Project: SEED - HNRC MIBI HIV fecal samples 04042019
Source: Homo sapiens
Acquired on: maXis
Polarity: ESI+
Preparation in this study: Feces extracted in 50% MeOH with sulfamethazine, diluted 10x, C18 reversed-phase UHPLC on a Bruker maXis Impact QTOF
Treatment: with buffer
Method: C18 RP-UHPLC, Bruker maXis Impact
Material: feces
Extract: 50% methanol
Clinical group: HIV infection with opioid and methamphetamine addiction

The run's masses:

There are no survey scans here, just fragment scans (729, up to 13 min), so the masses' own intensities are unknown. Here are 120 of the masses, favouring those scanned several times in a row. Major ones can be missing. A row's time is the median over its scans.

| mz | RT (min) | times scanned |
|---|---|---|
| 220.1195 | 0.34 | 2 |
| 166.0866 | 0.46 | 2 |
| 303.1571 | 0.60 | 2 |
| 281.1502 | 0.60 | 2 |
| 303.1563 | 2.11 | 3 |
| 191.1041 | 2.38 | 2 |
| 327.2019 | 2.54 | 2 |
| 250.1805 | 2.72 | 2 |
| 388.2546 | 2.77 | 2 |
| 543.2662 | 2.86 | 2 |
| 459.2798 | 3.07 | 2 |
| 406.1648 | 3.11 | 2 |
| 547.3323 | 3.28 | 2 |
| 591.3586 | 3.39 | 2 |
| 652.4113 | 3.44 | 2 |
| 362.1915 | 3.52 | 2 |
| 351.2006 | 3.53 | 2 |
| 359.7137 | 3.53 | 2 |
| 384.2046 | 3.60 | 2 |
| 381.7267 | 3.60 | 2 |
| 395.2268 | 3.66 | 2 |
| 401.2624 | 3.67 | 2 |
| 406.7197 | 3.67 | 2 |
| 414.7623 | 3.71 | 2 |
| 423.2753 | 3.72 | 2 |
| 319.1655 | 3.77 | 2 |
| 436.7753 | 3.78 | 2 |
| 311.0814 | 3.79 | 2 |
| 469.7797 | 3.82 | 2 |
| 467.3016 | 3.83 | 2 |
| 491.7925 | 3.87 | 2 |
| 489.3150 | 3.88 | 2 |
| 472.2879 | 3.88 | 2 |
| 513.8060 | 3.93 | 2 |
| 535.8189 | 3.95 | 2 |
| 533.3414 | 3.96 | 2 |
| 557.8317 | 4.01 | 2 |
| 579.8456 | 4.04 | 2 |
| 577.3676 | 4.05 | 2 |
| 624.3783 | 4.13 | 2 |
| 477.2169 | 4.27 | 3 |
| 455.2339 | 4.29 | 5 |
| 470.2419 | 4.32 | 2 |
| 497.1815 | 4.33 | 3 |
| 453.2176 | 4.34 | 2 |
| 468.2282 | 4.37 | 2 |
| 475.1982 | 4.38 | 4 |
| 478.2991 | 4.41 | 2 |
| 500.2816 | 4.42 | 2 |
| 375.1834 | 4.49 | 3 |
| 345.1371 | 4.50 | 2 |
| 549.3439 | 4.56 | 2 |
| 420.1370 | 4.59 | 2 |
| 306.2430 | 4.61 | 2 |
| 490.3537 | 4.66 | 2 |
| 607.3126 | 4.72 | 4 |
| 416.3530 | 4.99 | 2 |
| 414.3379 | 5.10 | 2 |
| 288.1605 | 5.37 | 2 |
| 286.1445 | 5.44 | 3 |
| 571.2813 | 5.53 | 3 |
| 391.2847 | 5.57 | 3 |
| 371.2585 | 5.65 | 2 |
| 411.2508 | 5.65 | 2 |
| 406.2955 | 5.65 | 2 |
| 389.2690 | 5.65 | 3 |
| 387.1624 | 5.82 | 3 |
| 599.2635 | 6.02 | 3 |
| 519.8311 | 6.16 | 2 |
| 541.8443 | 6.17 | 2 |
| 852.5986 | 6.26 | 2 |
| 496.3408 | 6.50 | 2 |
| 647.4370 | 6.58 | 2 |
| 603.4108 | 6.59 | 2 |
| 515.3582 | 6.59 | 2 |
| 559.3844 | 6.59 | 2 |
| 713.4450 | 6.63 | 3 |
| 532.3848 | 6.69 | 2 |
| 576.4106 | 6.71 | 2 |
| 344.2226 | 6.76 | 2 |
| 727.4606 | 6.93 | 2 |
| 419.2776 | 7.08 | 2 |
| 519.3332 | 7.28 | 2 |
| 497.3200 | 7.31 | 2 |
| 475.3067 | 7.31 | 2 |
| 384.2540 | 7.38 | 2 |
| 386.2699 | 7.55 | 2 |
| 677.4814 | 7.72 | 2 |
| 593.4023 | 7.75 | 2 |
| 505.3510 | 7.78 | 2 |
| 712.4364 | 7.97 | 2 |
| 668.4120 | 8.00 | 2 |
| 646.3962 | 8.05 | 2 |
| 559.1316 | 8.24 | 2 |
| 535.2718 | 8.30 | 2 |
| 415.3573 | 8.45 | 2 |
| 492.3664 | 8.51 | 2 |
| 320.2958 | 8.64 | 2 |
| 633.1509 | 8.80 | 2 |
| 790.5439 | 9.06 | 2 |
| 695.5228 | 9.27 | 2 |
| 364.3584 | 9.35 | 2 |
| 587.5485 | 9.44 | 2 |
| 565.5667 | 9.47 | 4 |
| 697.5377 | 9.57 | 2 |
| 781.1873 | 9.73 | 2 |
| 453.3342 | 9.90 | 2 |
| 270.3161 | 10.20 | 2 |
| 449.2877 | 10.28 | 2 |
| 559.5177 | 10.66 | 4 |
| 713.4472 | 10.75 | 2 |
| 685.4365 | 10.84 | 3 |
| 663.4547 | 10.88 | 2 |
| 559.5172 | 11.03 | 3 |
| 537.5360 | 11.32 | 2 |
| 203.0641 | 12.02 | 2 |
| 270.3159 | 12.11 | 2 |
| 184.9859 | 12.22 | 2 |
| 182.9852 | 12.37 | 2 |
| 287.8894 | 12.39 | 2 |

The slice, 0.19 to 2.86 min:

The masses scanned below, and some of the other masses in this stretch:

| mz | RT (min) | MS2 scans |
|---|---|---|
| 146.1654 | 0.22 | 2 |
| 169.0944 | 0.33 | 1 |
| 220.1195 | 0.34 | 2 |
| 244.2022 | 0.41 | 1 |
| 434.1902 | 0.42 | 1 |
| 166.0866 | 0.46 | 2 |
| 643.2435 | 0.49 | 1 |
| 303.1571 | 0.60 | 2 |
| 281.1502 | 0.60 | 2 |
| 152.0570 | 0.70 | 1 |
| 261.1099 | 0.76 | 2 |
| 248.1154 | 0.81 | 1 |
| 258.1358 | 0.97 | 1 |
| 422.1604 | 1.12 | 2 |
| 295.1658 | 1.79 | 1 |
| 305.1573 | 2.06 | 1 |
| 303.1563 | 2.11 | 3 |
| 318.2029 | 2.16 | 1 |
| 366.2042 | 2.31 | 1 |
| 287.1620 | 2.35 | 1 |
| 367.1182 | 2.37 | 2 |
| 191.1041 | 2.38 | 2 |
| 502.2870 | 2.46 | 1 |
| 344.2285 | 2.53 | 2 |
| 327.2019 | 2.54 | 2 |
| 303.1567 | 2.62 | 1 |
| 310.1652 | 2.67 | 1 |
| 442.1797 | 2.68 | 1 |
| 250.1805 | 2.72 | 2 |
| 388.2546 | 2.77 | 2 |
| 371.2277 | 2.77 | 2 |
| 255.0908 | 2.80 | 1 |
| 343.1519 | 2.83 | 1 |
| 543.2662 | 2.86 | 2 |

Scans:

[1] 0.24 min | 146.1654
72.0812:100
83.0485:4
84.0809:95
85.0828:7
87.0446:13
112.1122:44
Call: Best structure, with high confidence: spermidine, NCCCCNCCCN (C7H19N3, [M+H]+). Some main peaks are unassigned, so the spectrum may be mixed.

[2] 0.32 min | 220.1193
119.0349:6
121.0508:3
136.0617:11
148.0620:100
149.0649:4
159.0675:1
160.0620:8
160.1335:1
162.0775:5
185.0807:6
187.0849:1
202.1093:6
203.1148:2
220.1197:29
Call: Tentatively Zeatin, CC(=CCNc1nc[nH]c2ncnc1-2)CO (C10H13N5O, [M+H]+). Estimated probability 0.58.
Possible structures for C10H13N5O [M+H]+ (probability):
- Zeatin, CC(=CCNc1nc[nH]c2ncnc1-2)CO 0.58
- 3-ethyl-1-(7H-purin-6-yl)azetidin-3-ol, CCC1(O)CN(c2ncnc3nc[nH]c23)C1 0.09
- other 0.33
Peak assignments:
- m/z 119.0349 C5H3N4+ (loss of C5H11NO)
- m/z 136.0617 C5H6N5+ (loss of C5H8O)
- m/z 148.0620 C6H6N5+ (loss of C4H8O)
- m/z 160.0620 C7H6N5+ (loss of C3H8O)
- m/z 162.0775 C7H8N5+ (loss of C3H6O)
- m/z 202.1093 C10H12N5+ (loss of H2O)
- m/z 220.1197 precursor

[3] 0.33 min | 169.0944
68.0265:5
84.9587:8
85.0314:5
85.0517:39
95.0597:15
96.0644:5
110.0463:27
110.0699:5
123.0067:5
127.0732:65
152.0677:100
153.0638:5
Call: Tentatively 2-(4,6-diamino-1,3,5-triazin-2-yl)guanidine, NC(N)=Nc1nc(N)nc(N)n1 (C4H8N8, [M+H]+). Estimated probability 0.67.
Possible structures for C4H8N8 [M+H]+ (probability):
- 2-(4,6-diamino-1,3,5-triazin-2-yl)guanidine, NC(N)=Nc1nc(N)nc(N)n1 0.67
- other 0.33

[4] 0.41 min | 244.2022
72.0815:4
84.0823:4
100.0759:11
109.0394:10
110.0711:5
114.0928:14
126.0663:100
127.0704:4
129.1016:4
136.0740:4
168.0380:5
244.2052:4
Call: C12H26N3O2+; most likely C12H25N3O2 as [M+H]+. No structure assigned. This scan alone may not settle the call. Estimated probability 0.89.
Possible structures for C12H25N3O2 [M+H]+ (probability):
- CCC(=O)NCCCCNCCCNC(C)=O (in silico) 0.10
- CCC(=O)NCCCNCCCCNC(C)=O (in silico) 0.04
- other 0.86
Peak assignments:
- m/z 100.0759 C5H10NO+ (loss of C7H16N2O)
- m/z 109.0394 C5H5N2O+
- m/z 110.0711 C5H8N3+
- m/z 126.0663 C5H8N3O+

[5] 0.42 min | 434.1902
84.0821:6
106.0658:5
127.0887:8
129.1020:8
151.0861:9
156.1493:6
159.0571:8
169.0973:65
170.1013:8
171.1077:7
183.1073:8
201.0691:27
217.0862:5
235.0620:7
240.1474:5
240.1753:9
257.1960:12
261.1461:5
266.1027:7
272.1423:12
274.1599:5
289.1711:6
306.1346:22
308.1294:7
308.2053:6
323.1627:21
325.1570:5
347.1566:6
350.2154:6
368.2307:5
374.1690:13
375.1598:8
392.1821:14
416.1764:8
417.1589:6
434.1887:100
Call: C17H32N5O4S2+; most likely C17H31N5O4S2 as [M+H]+. No structure assigned. This scan alone may not settle the call. Estimated probability 0.80.
Peak assignments:
- m/z 106.0658 C7H8N+
- m/z 129.1020 C6H13N2O+
- m/z 151.0861 C8H11N2O+
- m/z 156.1493 C8H18N3+
- m/z 169.0973 C8H13N2O2+
- m/z 217.0862 C13H13O3+
- m/z 261.1461 C12H25N2S2+ (loss of C5H7N3O4)
- m/z 266.1027 C14H20NS2+ (loss of C3H12N4O4)
- m/z 272.1423 C12H22N3O2S+ (loss of C5H10N2O2S)
- m/z 347.1566 C14H27N4O2S2+ (loss of C3H5NO2)
- m/z 368.2307 C17H30N5O4+ (loss of H2S2)
- m/z 374.1690 C15H28N5O2S2+ (loss of C2H4O2)
- m/z 434.1887 precursor

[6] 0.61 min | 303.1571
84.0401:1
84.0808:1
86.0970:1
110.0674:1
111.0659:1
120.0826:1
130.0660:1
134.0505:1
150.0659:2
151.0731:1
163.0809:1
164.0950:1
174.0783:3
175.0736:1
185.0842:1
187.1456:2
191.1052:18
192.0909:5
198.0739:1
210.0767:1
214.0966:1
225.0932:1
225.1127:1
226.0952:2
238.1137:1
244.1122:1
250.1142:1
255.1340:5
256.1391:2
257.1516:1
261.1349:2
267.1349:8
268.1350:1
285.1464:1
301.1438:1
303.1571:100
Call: C14H19N6O2+; most likely C14H18N6O2 as [M+H]+. No structure assigned. Estimated probability 0.88.
Possible structures for C14H18N6O2 [M+H]+ (probability):
- Nc1nc(NC2CC2)c2ncn(C=C3CC3(CO)CO)c2n1 0.31
- C=CCNc1nc(N)nc2c1ncn2C=C1CC1(CO)CO 0.05
- other 0.64
Peak assignments:
- m/z 84.0808 C5H10N+
- m/z 86.0970 C5H12N+
- m/z 130.0660 C9H8N+ (loss of C5H11N5O2)
- m/z 150.0659 C7H8N3O+ (loss of C7H11N3O)
- m/z 174.0783 C8H8N5+ (loss of C6H11NO2)
- m/z 175.0736 C7H7N6+ (loss of C7H12O2)
- m/z 191.1052 C10H13N3O+•
- m/z 261.1349 C13H17N4O2+ (loss of CH2N2)
- m/z 267.1349 C14H15N6+ (loss of 2 H2O)
- m/z 285.1464 C14H17N6O+ (loss of H2O)
- m/z 303.1571 precursor

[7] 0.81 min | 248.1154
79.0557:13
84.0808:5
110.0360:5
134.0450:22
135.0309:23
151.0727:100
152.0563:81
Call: C11H14N5O2+; most likely C11H13N5O2 as [M+H]+. No structure assigned.

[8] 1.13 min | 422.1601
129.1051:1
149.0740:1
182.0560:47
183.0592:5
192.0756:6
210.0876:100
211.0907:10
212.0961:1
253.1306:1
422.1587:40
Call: Tentatively O=c1n(CCCN2CCN(c3ccc(O)c(Cl)c3)CC2)nc2n1C=CC(O)C2O (C19H24ClN5O4, [M+H]+). Estimated probability 0.50. Likely class: Diazinanes.
Possible structures for C19H24ClN5O4 [M+H]+ (probability):
- O=c1n(CCCN2CCN(c3ccc(O)c(Cl)c3)CC2)nc2n1C=CC(O)C2O 0.50
- other 0.50
Peak assignments:
- m/z 182.0560 C7H8N3O3+
- m/z 210.0876 C9H12N3O3+
- m/z 422.1587 precursor

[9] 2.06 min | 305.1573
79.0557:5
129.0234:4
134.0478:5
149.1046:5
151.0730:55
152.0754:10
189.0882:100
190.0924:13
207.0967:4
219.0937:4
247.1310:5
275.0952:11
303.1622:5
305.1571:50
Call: Tentatively Hexaethylene glycol, OCCOCCOCCOCCOCCOCCO (C12H26O7, [M+Na]+). Another ion of the same compound would help confirm this. Estimated probability 0.62.

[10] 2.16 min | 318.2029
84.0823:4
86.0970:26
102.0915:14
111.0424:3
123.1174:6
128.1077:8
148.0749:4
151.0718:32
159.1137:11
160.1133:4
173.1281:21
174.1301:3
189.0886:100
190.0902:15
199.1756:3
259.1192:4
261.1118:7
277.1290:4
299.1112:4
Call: Ion formula C14H28N3O5+; adduct and structure open. This scan alone may not settle the call.

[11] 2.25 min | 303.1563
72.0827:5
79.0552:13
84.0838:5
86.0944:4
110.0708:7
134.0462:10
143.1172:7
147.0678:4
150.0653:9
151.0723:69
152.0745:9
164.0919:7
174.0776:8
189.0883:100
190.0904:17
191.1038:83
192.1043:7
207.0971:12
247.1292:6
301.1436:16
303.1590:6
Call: C14H19N6O2+; most likely C14H18N6O2 as [M+H]+. No structure assigned. Estimated probability 0.74.
Possible structures for C14H18N6O2 [M+H]+ (probability):
- Nc1nc(NC2CC2)c2ncn(C=C3CC3(CO)CO)c2n1 0.27
- Nc1nc(NC2CC2)c2c(n1)n(C1C=CC(CO)C1)c[n+]2[O-] 0.05
- C=CCNc1nc(N)nc2c1ncn2C=C1CC1(CO)CO 0.03
- other 0.65
Peak assignments:
- m/z 79.0552 C6H7+
- m/z 110.0708 C5H8N3+ (loss of C9H11N3O2)
- m/z 134.0462 C5H4N5+ (loss of C9H15NO2)
- m/z 143.1172 C7H15N2O+ (loss of C7H4N4O)
- m/z 174.0776 C8H8N5+ (loss of C6H11NO2)
- m/z 189.0883 C8H9N6+ (loss of C6H10O2)
- m/z 191.1038 C8H11N6+ (loss of C6H8O2)
- m/z 303.1590 precursor

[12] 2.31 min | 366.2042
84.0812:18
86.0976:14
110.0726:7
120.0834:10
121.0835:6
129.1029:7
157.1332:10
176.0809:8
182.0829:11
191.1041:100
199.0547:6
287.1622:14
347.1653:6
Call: Best ion formula, uncertain: C18H28N3O5+. This scan alone may not settle the call.

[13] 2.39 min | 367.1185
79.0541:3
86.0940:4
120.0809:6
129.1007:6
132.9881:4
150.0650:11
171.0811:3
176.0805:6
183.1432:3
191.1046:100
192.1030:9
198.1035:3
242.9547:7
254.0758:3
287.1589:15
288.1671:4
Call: C14H19N6O4S+; most likely C14H18N6O4S as [M+H]+. No structure assigned. Estimated probability 0.82.
Possible structures for C14H18N6O4S [M+H]+ (probability):
- Nc1nc(NC2CC2)c2ncn(C3C=CC(COS(=O)(=O)O)C3)c2n1 (in silico) 0.20
- other 0.80
Peak assignments:
- m/z 120.0809 C8H10N+
- m/z 191.1046 C8H11N6+ (loss of C6H8O4S)
- m/z 192.1030 C11H14NO2+ (loss of C3H5N5O2S)

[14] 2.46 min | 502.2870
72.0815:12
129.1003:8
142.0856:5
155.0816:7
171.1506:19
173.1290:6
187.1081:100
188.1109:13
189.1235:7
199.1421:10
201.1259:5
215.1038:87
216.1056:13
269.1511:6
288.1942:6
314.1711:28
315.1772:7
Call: Low-mass fragments fit 173.1290 C8H17N2O2+, 155.0816 C7H11N2O2+.

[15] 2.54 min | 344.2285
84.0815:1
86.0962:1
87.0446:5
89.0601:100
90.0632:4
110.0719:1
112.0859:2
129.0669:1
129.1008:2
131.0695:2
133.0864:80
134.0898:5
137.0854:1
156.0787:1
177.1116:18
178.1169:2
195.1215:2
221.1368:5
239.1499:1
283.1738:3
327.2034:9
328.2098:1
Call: Best structure, with high confidence: heptaethylene glycol, OCCOCCOCCOCCOCCOCCOCCO (C14H30O8, [M+NH4]+). Estimated probability 0.96.
Possible structures for C14H30O8 [M+NH4]+ (probability):
- heptaethylene glycol, OCCOCCOCCOCCOCCOCCOCCO 0.96
- other 0.04
Peak assignments:
- m/z 87.0446 C4H7O2+
- m/z 89.0601 C4H9O2+ (piece *CCOCCO)
- m/z 133.0864 C6H13O3+ (piece *CCOCCOCCO)
- m/z 177.1116 C8H17O4+ (piece *CCOCCOCCOCCO)

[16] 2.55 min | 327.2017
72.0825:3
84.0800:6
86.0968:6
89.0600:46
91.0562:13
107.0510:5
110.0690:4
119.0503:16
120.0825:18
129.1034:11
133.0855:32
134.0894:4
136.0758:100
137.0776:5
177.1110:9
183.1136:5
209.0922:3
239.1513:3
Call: Appears at about the same time as scan 15, and together they fit one molecule, C14H30O8, as [M+NH4]+ there and [M+H]+ here. Without that clue: Low-mass fragments fit 136.0758 C8H10NO+, 89.0600 C4H9O2+, 86.0968 C5H12N+.

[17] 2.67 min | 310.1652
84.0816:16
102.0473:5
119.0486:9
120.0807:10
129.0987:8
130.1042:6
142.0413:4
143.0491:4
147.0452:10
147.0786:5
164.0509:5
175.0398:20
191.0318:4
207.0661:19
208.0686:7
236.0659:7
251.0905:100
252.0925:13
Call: Ion formula C16H24NO5+; adduct and structure open.

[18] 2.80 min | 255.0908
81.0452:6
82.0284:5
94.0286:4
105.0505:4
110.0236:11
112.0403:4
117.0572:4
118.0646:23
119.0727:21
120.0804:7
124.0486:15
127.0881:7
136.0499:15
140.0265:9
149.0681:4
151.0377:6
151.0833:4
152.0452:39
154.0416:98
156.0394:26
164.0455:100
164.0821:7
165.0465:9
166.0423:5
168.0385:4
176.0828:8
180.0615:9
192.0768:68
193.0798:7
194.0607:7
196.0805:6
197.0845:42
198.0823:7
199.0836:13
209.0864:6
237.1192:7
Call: Low-mass fragments fit 152.0452 C6H6N3O2+, 120.0804 C8H10N+, 110.0236 C5H4NO2+, 82.0284 C4H4NO+, 81.0452 C4H5N2+.

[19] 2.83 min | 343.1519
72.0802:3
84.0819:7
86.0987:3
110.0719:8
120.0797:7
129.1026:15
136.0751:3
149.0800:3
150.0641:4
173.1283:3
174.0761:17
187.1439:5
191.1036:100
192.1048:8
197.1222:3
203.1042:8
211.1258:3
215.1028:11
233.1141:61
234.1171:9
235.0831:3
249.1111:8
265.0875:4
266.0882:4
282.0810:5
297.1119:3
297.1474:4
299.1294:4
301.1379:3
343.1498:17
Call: C16H19N6O3+; most likely C16H18N6O3 as [M+H]+. No structure assigned. Estimated probability 0.80.
Possible structures for C16H18N6O3 [M+H]+ (probability):
- CC(=O)Nc1nc(NC2CC2)c2ncn(C3C=CC(C(=O)O)C3)c2n1 (in silico) 0.18
- other 0.82
Peak assignments:
- m/z 110.0719 C5H8N3+
- m/z 129.1026 C6H13N2O+
- m/z 191.1036 C8H11N6+ (loss of C8H8O3)
- m/z 203.1042 C9H11N6+ (loss of C7H8O3)
- m/z 233.1141 C10H13N6O+ (loss of C6H6O2)
- m/z 343.1498 precursor

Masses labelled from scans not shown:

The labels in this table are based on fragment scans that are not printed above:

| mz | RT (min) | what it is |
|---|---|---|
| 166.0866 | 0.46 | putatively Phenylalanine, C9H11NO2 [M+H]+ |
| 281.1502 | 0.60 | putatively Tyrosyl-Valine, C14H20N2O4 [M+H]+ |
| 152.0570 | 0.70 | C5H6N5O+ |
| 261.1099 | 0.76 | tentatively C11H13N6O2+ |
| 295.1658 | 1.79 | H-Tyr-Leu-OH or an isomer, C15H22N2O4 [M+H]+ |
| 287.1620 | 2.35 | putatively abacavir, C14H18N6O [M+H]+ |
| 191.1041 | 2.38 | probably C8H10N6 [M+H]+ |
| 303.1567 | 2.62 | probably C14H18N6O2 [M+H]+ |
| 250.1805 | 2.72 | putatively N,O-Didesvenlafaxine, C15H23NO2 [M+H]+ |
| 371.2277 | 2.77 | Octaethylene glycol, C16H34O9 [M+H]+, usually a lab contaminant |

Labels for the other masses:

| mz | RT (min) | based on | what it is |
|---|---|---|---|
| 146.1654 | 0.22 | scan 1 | likely spermidine, C7H19N3 [M+H]+ (the spectrum may be mixed) |
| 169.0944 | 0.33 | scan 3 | tentatively 2-(4,6-diamino-1,3,5-triazin-2-yl)guanidine, C4H8N8 [M+H]+ |
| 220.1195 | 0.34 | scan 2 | tentatively Zeatin, C10H13N5O [M+H]+ |
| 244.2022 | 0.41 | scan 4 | probably C12H25N3O2 [M+H]+ |
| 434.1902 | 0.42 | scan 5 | probably C17H31N5O4S2 [M+H]+ |
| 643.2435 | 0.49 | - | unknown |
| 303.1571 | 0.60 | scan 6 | probably C14H18N6O2 [M+H]+ |
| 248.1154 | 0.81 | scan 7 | probably C11H13N5O2 [M+H]+ |
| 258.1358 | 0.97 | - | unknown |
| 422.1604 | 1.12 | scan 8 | tentatively O=c1n(CCCN2CCN(c3ccc(O)c(Cl)c3)CC2)nc2n1C=CC(O)C2O, C19H24ClN5O4 [M+H]+ |
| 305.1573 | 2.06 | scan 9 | tentatively Hexaethylene glycol, C12H26O7 [M+Na]+, usually a lab contaminant |
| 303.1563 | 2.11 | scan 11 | probably C14H18N6O2 [M+H]+ |
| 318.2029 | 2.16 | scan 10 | probably C14H28N3O5+ |
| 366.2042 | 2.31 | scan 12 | tentatively C18H28N3O5+ |
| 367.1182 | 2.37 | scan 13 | probably C14H18N6O4S [M+H]+ |
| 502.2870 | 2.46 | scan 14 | unknown |
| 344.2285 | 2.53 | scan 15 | heptaethylene glycol, C14H30O8 [M+NH4]+, usually a lab contaminant |
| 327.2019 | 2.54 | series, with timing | probably [M+H]+ of the molecule that gives 344.2285 (heptaethylene glycol), usually a lab contaminant |
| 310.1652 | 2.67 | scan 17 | probably C16H24NO5+ |
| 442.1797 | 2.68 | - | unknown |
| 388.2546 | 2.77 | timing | probably [M+NH4]+ of the molecule that gives 371.2277 (Octaethylene glycol), usually a lab contaminant |
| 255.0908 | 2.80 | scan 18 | unknown |
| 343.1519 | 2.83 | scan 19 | probably C16H18N6O3 [M+H]+ |
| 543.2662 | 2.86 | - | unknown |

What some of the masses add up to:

- At 2.53 min, 2 masses probably come from one molecule, heptaethylene glycol (C14H30O8), usually a lab contaminant: 344.2285 [M+NH4]+ and 327.2019 [M+H]+.
- At 2.77 min, 2 masses probably come from one molecule, Octaethylene glycol (C16H34O9), usually a lab contaminant: 371.2277 [M+H]+ and 388.2546 [M+NH4]+.